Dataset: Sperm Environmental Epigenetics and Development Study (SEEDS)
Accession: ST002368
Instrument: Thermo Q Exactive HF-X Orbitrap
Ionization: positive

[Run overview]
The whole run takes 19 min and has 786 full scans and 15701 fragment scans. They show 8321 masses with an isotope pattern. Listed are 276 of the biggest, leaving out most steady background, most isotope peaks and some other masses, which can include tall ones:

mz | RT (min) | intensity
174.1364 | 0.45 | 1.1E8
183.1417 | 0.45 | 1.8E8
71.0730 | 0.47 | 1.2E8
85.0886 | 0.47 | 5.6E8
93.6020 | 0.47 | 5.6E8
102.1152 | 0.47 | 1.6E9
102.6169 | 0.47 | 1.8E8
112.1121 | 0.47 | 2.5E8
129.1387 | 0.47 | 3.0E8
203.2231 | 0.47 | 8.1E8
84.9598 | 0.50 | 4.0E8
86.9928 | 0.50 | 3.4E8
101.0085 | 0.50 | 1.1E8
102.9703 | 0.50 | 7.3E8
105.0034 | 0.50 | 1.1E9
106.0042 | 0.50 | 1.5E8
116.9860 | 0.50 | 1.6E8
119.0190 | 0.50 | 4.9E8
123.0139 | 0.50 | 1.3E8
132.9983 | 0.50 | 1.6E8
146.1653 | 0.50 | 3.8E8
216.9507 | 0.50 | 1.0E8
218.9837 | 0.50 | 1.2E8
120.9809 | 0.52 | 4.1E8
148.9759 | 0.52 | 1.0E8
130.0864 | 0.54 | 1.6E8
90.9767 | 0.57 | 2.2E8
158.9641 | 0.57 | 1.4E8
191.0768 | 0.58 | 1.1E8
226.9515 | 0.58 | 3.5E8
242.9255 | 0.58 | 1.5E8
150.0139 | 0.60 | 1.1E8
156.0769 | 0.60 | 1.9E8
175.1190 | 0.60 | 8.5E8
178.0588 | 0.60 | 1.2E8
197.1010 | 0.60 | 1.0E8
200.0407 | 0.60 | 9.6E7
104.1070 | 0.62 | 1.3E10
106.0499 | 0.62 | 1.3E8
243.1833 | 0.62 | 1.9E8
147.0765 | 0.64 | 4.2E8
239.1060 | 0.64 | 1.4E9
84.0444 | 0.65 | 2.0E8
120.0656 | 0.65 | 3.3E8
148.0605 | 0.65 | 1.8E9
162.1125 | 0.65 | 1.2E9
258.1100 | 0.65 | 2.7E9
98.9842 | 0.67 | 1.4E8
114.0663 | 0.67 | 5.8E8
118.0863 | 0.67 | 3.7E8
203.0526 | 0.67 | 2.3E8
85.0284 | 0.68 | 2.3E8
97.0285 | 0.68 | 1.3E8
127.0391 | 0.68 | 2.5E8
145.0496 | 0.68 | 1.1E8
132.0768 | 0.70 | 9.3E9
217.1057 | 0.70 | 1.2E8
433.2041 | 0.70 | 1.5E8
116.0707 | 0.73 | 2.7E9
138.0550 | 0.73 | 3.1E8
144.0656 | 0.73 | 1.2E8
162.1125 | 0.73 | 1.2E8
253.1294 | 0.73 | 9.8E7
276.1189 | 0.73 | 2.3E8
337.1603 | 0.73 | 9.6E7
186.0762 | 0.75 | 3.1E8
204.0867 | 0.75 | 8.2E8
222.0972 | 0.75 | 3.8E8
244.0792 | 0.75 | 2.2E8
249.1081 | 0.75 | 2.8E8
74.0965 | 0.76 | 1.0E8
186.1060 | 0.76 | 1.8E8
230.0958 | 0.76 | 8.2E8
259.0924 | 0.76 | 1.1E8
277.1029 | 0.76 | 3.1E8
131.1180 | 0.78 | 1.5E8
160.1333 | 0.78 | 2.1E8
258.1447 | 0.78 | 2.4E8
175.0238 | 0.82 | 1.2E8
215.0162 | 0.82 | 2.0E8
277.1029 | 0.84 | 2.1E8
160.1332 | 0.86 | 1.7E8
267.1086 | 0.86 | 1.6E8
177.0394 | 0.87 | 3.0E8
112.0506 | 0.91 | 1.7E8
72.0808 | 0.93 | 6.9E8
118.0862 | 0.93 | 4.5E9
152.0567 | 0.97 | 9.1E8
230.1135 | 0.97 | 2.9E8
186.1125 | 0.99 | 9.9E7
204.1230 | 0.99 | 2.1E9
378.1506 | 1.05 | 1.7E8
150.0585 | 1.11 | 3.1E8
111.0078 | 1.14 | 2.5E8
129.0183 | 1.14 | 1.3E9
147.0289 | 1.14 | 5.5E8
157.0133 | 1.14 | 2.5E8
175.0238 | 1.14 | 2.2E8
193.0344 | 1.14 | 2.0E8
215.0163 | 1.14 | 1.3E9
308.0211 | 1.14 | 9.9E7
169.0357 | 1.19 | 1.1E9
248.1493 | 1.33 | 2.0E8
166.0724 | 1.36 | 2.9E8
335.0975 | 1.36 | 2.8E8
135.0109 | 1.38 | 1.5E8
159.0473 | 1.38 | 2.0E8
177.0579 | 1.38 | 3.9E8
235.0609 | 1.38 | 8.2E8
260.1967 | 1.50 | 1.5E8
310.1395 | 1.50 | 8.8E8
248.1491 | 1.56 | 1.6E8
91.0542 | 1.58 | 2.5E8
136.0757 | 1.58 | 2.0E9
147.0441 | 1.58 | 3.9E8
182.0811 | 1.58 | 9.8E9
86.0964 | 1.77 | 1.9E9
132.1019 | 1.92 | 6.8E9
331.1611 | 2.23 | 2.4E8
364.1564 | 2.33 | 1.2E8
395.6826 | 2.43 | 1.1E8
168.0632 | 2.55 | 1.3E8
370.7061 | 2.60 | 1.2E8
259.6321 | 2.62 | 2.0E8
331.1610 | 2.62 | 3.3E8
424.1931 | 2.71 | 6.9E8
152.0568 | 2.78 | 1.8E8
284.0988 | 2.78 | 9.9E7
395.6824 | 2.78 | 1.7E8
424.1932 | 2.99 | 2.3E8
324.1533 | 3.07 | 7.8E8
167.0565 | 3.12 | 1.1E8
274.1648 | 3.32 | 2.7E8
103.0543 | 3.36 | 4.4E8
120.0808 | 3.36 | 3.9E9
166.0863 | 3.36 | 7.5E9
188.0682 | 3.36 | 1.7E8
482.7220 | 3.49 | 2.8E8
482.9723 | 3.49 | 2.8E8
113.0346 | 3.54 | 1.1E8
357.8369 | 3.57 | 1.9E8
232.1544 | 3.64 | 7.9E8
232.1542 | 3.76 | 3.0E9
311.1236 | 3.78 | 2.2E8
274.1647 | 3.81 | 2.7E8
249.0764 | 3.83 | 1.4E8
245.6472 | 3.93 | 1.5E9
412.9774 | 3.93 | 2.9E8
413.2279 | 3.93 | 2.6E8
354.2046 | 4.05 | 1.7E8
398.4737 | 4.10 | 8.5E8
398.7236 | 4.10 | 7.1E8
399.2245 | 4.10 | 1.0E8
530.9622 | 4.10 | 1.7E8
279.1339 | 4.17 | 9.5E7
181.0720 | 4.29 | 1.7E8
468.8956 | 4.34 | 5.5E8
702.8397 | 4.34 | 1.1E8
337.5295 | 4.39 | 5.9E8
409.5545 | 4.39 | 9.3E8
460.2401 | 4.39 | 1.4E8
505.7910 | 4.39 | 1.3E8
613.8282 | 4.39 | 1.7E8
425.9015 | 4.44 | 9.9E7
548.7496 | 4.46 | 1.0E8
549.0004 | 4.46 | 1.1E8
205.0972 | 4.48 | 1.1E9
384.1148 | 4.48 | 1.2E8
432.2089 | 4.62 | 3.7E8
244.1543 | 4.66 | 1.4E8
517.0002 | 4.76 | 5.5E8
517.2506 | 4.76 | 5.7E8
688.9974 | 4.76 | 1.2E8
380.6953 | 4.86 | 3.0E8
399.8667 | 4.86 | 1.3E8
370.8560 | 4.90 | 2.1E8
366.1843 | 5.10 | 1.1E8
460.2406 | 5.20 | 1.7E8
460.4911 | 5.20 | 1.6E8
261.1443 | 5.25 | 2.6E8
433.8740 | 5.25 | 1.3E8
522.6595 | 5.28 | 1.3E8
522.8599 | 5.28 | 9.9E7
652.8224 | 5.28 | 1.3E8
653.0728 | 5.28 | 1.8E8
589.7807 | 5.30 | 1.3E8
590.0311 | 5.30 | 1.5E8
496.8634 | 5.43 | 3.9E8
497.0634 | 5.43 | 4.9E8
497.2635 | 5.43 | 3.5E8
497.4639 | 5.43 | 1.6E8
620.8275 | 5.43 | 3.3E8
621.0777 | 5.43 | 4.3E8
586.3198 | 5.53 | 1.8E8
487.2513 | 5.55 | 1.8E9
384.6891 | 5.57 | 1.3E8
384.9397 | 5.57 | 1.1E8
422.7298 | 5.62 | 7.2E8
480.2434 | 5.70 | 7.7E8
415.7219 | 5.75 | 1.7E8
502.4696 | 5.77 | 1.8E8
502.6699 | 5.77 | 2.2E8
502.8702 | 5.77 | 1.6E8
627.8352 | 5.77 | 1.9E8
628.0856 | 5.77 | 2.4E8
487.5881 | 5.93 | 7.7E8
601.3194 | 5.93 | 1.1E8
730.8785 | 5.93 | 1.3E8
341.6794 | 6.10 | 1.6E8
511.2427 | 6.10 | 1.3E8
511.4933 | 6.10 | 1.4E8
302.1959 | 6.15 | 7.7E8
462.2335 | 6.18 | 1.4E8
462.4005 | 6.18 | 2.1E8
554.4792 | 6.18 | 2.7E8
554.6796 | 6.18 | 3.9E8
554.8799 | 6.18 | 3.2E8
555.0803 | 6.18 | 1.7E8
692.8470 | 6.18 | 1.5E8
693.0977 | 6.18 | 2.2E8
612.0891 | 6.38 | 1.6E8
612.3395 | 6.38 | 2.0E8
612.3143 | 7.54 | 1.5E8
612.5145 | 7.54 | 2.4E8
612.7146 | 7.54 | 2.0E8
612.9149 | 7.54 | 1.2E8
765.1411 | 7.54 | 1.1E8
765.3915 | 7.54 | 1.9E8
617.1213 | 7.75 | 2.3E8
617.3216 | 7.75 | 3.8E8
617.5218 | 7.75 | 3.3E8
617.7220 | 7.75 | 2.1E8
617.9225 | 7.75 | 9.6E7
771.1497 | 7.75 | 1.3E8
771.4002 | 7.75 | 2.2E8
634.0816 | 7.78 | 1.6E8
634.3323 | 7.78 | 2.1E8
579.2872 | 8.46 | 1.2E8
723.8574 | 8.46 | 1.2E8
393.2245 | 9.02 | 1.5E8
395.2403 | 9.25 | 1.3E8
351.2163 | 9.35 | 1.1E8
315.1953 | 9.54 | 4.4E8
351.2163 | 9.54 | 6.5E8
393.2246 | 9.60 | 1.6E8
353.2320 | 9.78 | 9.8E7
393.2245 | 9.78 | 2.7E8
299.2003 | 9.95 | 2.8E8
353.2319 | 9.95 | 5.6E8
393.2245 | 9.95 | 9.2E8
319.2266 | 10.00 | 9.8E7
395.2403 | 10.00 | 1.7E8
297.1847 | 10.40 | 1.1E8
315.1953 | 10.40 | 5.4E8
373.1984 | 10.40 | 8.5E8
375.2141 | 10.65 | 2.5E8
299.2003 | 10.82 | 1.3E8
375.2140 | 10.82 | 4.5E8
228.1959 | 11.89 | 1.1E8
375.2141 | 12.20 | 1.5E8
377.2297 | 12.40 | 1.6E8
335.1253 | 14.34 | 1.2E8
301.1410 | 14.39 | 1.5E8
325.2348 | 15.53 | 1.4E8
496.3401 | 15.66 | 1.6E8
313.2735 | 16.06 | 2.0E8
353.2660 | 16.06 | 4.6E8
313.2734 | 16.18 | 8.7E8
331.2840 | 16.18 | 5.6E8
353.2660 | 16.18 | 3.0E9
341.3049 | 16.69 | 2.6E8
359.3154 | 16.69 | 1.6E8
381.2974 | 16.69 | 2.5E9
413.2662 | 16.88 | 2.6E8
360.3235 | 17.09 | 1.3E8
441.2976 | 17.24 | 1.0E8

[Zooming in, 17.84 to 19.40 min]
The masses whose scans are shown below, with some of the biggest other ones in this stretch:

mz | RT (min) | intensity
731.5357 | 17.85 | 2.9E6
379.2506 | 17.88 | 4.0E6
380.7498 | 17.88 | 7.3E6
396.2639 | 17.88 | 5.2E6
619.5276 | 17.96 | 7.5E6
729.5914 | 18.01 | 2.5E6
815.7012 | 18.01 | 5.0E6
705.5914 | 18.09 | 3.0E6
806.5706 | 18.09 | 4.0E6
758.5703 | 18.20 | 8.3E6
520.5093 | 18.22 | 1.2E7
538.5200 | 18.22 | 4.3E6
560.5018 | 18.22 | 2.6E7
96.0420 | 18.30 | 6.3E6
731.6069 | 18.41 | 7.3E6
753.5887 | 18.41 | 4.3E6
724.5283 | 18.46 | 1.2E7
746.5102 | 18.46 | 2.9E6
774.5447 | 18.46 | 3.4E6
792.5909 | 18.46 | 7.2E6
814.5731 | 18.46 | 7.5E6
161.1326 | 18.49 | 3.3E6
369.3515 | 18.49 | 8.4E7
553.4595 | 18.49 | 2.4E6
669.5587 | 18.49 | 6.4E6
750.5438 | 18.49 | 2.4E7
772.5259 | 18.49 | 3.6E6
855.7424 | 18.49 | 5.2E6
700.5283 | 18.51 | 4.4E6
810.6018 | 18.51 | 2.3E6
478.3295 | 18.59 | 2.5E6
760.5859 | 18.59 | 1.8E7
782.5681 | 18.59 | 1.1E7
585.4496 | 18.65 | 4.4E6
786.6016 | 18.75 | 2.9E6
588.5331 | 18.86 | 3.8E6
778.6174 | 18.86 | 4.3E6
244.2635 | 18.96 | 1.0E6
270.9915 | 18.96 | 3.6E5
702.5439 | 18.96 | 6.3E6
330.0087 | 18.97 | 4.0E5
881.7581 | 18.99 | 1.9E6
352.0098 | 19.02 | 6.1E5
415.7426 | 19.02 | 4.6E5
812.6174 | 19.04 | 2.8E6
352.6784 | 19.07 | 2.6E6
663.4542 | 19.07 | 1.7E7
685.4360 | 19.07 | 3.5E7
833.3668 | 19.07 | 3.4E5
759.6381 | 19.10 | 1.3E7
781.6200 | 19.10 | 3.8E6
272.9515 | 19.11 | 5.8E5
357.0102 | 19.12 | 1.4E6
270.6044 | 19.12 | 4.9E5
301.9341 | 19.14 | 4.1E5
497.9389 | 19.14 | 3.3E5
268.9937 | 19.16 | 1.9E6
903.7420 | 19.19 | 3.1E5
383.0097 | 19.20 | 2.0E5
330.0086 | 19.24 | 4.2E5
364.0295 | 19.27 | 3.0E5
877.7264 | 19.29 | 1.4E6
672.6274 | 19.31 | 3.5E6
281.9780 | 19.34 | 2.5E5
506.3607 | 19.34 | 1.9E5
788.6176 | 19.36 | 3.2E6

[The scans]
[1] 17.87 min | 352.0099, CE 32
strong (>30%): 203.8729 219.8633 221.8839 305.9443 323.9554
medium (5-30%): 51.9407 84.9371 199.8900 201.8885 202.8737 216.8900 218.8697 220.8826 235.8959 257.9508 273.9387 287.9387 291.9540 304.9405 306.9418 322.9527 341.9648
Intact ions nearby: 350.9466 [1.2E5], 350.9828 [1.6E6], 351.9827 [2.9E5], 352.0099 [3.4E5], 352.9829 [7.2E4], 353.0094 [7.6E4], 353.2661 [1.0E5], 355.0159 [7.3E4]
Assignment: Reads as inorganic or metal-containing ion. Confidence 0.80.

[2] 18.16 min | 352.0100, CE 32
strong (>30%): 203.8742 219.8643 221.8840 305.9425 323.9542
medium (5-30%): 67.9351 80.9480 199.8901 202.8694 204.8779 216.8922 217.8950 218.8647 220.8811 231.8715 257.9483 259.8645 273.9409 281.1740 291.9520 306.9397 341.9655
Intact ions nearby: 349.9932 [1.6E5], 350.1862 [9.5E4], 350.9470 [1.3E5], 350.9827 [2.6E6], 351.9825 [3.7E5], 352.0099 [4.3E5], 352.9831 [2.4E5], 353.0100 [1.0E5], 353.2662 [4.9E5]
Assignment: Reads as inorganic or metal-containing ion. Confidence 0.80.

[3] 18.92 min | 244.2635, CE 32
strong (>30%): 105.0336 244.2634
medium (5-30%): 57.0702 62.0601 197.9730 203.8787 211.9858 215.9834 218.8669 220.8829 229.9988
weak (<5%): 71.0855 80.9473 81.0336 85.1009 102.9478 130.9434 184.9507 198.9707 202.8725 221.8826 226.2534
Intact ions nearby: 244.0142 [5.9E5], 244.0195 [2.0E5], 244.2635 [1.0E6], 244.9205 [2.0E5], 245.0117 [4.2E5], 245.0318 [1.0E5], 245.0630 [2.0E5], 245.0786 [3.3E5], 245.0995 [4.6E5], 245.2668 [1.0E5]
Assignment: C15H34NO+; most likely C15H33NO as [M+H]+. No structure assigned. The spectrum may be mixed.

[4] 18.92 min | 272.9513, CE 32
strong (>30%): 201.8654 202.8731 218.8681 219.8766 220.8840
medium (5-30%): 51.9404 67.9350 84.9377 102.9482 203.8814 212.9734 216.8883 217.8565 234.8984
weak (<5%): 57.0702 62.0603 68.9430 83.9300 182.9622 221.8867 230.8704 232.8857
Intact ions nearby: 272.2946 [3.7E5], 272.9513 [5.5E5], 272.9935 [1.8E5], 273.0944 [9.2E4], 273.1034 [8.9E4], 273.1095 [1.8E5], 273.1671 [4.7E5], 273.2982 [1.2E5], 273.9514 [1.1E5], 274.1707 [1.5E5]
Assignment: Reads as inorganic or metal-containing ion. Confidence 0.80. The spectrum may be mixed.

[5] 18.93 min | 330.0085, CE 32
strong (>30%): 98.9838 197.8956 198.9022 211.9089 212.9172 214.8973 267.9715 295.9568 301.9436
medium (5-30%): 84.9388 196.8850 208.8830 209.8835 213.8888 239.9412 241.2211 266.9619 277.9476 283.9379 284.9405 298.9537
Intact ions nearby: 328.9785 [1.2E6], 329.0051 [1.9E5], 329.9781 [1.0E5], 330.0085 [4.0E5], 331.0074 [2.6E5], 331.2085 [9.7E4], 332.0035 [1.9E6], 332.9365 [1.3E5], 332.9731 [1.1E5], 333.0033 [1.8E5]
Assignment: Reads as inorganic or metal-containing ion. Confidence 0.80.

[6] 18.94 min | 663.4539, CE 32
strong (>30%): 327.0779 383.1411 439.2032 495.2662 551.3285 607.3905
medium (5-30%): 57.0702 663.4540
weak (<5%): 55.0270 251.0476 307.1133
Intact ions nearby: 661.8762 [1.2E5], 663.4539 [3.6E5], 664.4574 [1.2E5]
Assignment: Likely Tris(2,4-di-tert-butylphenyl)phosphate, CC(C)(C)c1ccc(OP(=O)(Oc2ccc(C(C)(C)C)cc2C(C)(C)C)Oc2ccc(C(C)(C)C)cc2C(C)(C)C)c(C(C)(C)C)c1 or a close isomer (C42H63O4P, [M+H]+). Confidence 0.80.
Possible structures for C42H63O4P [M+H]+ (probability):
  0.47 Tris(2,4-di-tert-butylphenyl)phosphate, CC(C)(C)c1ccc(OP(=O)(Oc2ccc(C(C)(C)C)cc2C(C)(C)C)Oc2ccc(C(C)(C)C)cc2C(C)(C)C)c(C(C)(C)C)c1
  0.05 tris(3,5-ditert-butylphenyl) phosphate, CC(C)(C)c1cc(OP(=O)(Oc2cc(C(C)(C)C)cc(C(C)(C)C)c2)Oc2cc(C(C)(C)C)cc(C(C)(C)C)c2)cc(C(C)(C)C)c1
  0.05 tris[2-(2,4,4-trimethylpentan-2-yl)phenyl] phosphate, CC(C)(C)CC(C)(C)c1ccccc1OP(=O)(Oc1ccccc1C(C)(C)CC(C)(C)C)Oc1ccccc1C(C)(C)CC(C)(C)C
  0.43 not listed
Fragment ions:
  m/z 57.0702 C4H9+
  m/z 327.0779 C18H16O4P+
  m/z 383.1411 C22H24O4P+
  m/z 439.2032 C26H32O4P+
  m/z 495.2662 C30H40O4P+
  m/z 551.3285 C34H48O4P+
  m/z 607.3905 C38H56O4P+ (C4H8 lost)
  m/z 663.4540 C42H64O4P+ precursor

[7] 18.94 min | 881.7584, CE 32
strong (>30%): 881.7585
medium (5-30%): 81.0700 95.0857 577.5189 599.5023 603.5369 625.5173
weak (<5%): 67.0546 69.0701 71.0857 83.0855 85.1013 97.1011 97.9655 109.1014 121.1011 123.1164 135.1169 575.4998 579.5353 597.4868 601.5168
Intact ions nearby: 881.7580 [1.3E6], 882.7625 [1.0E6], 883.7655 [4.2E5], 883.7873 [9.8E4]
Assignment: C55H102NaO6+; most likely C55H102O6 as [M+Na]+. No structure assigned. Confidence 0.91. Likely class: Glycerolipids.
Fragment ions:
  m/z 67.0546 C5H7+
  m/z 69.0701 C5H9+
  m/z 71.0857 C5H11+
  m/z 81.0700 C6H9+
  m/z 83.0855 C6H11+
  m/z 85.1013 C6H13+
  m/z 95.0857 C7H11+
  m/z 97.1011 C7H13+
  m/z 109.1014 C8H13+
  m/z 121.1011 C9H13+
  m/z 123.1164 C9H15+
  m/z 135.1169 C10H15+
  m/z 575.4998 C35H68NaO4+
  m/z 579.5353 C37H71O4+
  m/z 597.4868 C37H66NaO4+
  m/z 601.5168 C37H70NaO4+
  m/z 603.5369 C39H71O4+
  m/z 625.5173 C39H70NaO4+
  m/z 881.7585 C55H102NaO6+ precursor

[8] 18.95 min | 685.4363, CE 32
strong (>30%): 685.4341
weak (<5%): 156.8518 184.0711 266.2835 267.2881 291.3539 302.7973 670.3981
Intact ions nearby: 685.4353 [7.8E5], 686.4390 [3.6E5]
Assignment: Elutes with scan 6, and the two masses fit one molecule, C42H63O4P, as [M+H]+ there and [M+Na]+ here. So this ion is probably C42H63NaO4P+.

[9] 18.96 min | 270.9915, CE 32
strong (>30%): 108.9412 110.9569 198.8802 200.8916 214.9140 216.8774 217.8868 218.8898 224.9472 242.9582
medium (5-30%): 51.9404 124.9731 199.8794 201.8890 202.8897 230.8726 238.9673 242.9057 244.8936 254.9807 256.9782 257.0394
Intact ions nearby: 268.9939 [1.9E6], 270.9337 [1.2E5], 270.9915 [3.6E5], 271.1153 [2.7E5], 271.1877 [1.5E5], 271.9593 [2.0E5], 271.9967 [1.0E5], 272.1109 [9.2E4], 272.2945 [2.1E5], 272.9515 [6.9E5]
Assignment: Reads as inorganic or metal-containing ion. Confidence 0.80. The spectrum may be mixed.

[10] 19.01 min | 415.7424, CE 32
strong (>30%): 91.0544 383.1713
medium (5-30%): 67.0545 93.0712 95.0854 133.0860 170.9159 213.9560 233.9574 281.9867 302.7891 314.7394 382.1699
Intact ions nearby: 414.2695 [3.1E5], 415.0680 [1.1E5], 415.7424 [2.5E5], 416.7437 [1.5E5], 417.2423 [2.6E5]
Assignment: Small ions: 133.0860 C6H13O3+, 95.0854 C7H11+, 91.0544 C7H7+, 67.0545 C5H7+. Possible markers: 91.0544 (benzyl or tropylium). No formula scored well. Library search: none.

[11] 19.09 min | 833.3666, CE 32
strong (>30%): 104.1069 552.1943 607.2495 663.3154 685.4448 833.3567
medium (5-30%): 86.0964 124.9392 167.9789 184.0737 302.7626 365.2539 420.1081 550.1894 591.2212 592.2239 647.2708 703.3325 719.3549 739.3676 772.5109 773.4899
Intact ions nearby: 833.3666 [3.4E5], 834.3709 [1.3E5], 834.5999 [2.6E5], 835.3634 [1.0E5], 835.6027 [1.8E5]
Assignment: Small ions: 104.1069 C5H14NO+, 86.0964 C5H12N+. Possible markers: 104.1069 (choline). No formula scored well. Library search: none.

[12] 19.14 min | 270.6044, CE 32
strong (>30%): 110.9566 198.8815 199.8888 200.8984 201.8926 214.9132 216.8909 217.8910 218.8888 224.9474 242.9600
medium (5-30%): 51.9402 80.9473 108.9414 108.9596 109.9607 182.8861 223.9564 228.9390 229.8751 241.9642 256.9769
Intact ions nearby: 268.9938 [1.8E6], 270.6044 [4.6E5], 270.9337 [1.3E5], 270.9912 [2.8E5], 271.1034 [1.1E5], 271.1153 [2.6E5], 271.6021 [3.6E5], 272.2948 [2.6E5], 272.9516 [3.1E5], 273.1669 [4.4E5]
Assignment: Reads as inorganic or metal-containing ion. Confidence 0.80. The spectrum may be mixed.

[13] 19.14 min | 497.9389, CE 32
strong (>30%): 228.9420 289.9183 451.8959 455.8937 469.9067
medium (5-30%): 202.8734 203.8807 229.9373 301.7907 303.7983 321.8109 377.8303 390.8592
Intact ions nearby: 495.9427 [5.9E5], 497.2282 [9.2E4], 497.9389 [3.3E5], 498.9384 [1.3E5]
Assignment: Reads as inorganic or metal-containing ion. Confidence 0.65.

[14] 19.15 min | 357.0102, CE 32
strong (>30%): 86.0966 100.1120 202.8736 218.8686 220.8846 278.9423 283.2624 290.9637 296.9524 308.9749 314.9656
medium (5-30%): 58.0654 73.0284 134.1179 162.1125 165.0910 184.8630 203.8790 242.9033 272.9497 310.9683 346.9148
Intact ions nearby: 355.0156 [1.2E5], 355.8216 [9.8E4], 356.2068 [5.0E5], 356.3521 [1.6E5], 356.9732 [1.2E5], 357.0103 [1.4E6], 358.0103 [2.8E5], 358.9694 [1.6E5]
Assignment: Reads as inorganic or metal-containing ion. Confidence 0.80.

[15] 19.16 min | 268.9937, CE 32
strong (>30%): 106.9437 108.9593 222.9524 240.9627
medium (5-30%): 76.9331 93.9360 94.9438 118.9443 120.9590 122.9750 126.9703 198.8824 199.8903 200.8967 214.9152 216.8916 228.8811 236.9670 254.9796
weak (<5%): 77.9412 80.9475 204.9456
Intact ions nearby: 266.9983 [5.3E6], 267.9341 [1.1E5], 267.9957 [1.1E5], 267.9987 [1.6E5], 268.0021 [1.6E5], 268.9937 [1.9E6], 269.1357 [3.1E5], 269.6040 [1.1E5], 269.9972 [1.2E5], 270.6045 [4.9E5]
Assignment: Reads as inorganic or metal-containing ion. Confidence 0.80.

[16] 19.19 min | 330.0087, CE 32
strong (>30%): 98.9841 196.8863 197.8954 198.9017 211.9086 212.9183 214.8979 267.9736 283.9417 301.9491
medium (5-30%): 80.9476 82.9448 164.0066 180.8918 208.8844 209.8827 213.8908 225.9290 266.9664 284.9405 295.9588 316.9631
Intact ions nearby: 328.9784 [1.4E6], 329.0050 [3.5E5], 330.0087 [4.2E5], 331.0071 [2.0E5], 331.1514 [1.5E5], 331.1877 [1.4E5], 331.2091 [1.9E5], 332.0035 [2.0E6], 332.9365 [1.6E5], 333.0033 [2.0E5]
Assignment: Reads as inorganic or metal-containing ion. Confidence 0.80.

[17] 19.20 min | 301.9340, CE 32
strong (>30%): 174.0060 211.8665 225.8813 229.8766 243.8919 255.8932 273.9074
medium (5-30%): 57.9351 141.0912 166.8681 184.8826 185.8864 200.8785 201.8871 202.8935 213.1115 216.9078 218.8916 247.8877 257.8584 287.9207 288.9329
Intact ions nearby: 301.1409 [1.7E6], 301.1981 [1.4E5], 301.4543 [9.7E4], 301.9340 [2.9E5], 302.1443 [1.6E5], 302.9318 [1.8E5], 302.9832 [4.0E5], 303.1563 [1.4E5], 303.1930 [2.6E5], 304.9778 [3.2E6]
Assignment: Reads as inorganic or metal-containing ion. Confidence 0.80. The spectrum may be mixed.

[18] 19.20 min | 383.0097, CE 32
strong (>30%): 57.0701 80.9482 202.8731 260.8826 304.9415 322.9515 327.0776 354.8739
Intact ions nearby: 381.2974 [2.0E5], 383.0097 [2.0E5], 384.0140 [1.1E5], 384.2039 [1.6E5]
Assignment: Reads as inorganic or metal-containing ion. Confidence 0.65.

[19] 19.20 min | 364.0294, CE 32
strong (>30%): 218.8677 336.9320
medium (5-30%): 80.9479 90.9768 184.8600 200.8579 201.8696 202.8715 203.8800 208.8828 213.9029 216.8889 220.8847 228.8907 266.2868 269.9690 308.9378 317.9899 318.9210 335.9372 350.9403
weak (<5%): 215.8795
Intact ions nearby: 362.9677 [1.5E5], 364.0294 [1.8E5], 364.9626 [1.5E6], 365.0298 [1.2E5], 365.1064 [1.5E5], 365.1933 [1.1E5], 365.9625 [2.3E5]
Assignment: Reads as inorganic or metal-containing ion. Confidence 0.80.

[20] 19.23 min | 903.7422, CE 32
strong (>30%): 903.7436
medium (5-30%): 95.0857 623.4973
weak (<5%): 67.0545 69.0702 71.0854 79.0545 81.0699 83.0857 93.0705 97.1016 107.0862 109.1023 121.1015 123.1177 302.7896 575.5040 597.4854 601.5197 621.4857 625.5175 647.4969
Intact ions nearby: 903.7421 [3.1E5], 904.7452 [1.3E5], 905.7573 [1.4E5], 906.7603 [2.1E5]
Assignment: Tentative composition C57H100NaO6+.
Fragment ions:
  m/z 67.0545 C5H7+
  m/z 69.0702 C5H9+
  m/z 71.0854 C5H11+
  m/z 79.0545 C6H7+
  m/z 81.0699 C6H9+
  m/z 83.0857 C6H11+
  m/z 93.0705 C7H9+
  m/z 95.0857 C7H11+
  m/z 97.1016 C7H13+
  m/z 107.0862 C8H11+
  m/z 121.1015 C9H13+
  m/z 123.1177 C9H15+
  m/z 575.5040 C37H67O4+
  m/z 597.4854 C37H66NaO4+
  m/z 601.5197 C39H69O4+
  m/z 621.4857 C39H66NaO4+
  m/z 903.7436 C57H100NaO6+ precursor

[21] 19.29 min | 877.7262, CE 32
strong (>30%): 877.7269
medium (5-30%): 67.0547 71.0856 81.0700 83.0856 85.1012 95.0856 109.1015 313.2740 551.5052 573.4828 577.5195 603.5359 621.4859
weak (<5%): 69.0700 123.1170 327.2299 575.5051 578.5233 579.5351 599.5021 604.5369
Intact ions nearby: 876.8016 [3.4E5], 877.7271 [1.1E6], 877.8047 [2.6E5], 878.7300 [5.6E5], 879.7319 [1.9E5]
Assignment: Tentative composition C55H98NaO6+.
Fragment ions:
  m/z 67.0547 C5H7+
  m/z 69.0700 C5H9+
  m/z 71.0856 C5H11+
  m/z 81.0700 C6H9+
  m/z 83.0856 C6H11+
  m/z 85.1012 C6H13+
  m/z 95.0856 C7H11+
  m/z 109.1015 C8H13+
  m/z 123.1170 C9H15+
  m/z 313.2740 C19H37O3+
  m/z 327.2299 C20H32NaO2+
  m/z 551.5052 C35H67O4+
  m/z 575.5051 C37H67O4+
  m/z 577.5195 C37H69O4+
  m/z 579.5351 C37H71O4+
  m/z 603.5359 C39H71O4+
  m/z 621.4859 C39H66NaO4+
  m/z 877.7269 C55H98NaO6+ precursor

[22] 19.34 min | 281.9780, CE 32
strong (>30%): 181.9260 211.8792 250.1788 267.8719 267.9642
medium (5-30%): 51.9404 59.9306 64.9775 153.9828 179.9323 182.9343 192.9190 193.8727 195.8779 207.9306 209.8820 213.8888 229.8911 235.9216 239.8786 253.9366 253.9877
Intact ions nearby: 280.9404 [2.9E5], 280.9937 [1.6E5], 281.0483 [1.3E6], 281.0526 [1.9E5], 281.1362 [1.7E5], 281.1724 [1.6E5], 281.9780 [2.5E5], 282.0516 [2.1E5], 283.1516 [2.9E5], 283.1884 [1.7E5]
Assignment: Reads as inorganic or metal-containing ion. Confidence 0.80.

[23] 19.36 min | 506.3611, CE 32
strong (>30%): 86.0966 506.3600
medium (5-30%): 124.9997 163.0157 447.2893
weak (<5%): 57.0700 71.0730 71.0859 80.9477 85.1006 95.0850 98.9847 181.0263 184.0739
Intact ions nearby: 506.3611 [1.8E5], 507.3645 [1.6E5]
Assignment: Small ions: 95.0850 C7H11+, 86.0966 C5H12N+, 85.1006 C6H13+, 71.0859 C5H11+, 57.0700 C4H9+. No formula scored well. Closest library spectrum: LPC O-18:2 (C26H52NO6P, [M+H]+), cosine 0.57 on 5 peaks; too weak to name it.

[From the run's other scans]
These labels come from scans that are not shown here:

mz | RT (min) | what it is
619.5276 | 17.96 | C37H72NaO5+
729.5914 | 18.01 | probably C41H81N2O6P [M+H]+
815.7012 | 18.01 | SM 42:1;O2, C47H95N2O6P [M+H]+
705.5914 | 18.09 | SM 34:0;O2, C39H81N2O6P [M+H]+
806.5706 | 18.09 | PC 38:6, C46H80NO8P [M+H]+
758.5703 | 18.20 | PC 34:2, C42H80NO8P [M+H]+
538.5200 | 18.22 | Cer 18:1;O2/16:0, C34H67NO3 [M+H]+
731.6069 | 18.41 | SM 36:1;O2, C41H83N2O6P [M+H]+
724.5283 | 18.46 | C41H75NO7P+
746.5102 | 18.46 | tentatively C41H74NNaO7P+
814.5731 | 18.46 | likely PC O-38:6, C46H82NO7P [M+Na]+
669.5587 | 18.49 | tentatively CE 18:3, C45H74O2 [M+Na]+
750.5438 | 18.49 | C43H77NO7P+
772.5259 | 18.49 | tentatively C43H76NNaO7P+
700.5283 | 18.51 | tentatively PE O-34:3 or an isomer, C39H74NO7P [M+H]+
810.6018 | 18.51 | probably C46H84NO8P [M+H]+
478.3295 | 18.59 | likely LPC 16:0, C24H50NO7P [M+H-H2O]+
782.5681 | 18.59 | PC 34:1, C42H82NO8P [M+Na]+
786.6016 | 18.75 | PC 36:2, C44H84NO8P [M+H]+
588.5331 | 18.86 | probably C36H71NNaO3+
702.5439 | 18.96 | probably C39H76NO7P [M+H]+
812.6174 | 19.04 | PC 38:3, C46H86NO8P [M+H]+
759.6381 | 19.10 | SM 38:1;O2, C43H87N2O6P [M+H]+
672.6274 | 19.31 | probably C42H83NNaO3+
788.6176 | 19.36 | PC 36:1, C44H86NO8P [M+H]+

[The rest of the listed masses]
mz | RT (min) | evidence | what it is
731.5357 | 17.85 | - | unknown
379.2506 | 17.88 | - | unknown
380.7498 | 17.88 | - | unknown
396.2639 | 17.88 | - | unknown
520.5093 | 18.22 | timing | probably [M+H-H2O]+ of the molecule that gives 538.5200 (Cer 18:1;O2/16:0)
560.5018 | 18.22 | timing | probably [M+Na]+ of the molecule that gives 538.5200 (Cer 18:1;O2/16:0)
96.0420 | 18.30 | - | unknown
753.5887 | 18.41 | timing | probably [M+Na]+ of the molecule that gives 731.6069 (SM 36:1;O2)
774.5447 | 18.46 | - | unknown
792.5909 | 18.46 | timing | probably [M+H]+ of the molecule that gives 814.5731 (likely PC O-38:6)
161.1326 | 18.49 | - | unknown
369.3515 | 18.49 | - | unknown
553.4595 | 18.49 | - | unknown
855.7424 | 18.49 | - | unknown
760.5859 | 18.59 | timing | probably [M+H]+ of the molecule that gives 782.5681 (PC 34:1)
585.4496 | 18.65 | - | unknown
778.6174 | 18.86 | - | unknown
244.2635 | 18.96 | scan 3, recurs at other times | probably C15H33NO [M+H]+ (the spectrum may be mixed) (perhaps background, or a peak's tail)
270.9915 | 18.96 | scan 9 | probably an inorganic or metal-containing ion
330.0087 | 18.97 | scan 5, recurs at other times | probably an inorganic or metal-containing ion (perhaps background, or a peak's tail)
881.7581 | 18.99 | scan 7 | probably C55H102O6 [M+Na]+
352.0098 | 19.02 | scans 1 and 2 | probably an inorganic or metal-containing ion
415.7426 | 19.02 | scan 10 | unknown
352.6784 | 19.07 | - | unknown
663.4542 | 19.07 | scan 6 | likely Tris(2,4-di-tert-butylphenyl)phosphate or an isomer, C42H63O4P [M+H]+, usually a lab contaminant
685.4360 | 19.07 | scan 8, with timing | probably [M+Na]+ of the molecule that gives 663.4542 (likely Tris(2,4-di-tert-butylphenyl)phosphate or an isomer), usually a lab contaminant
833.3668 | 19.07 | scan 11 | unknown
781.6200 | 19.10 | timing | probably [M+Na]+ of the molecule that gives 759.6381 (SM 38:1;O2)
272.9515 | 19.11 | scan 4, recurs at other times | probably an inorganic or metal-containing ion (perhaps background, or a peak's tail)
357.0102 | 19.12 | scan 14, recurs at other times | probably an inorganic or metal-containing ion (perhaps background, or a peak's tail)
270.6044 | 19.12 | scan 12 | probably an inorganic or metal-containing ion
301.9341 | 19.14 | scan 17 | probably an inorganic or metal-containing ion
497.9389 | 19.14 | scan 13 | probably an inorganic or metal-containing ion
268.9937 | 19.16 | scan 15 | probably an inorganic or metal-containing ion
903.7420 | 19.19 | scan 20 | tentatively C57H100NaO6+
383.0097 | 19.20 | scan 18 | probably an inorganic or metal-containing ion
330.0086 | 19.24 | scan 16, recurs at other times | probably an inorganic or metal-containing ion (perhaps background, or a peak's tail)
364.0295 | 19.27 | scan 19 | probably an inorganic or metal-containing ion
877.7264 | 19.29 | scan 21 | tentatively C55H98NaO6+
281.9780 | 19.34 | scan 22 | probably an inorganic or metal-containing ion
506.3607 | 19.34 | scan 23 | unknown

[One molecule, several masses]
- At 18.22 min, 3 masses probably come from one molecule, Cer 18:1;O2/16:0 (C34H67NO3): 538.5200 [M+H]+, 560.5018 [M+Na]+ and 520.5093 [M+H-H2O]+.
- At 18.41 min, 2 masses probably come from one molecule, SM 36:1;O2 (C41H83N2O6P): 731.6069 [M+H]+ and 753.5887 [M+Na]+.
- At 18.46 min, 2 masses probably come from one molecule, likely PC O-38:6 (C46H82NO7P): 814.5731 [M+Na]+ and 792.5909 [M+H]+.
- At 18.59 min, 2 masses probably come from one molecule, PC 34:1 (C42H82NO8P): 782.5681 [M+Na]+ and 760.5859 [M+H]+.
- At 19.07 min, 2 masses probably come from one molecule, likely Tris(2,4-di-tert-butylphenyl)phosphate or an isomer (C42H63O4P), usually a lab contaminant: 663.4542 [M+H]+ and 685.4360 [M+Na]+.
- At 19.10 min, 2 masses probably come from one molecule, SM 38:1;O2 (C43H87N2O6P): 759.6381 [M+H]+ and 781.6200 [M+Na]+.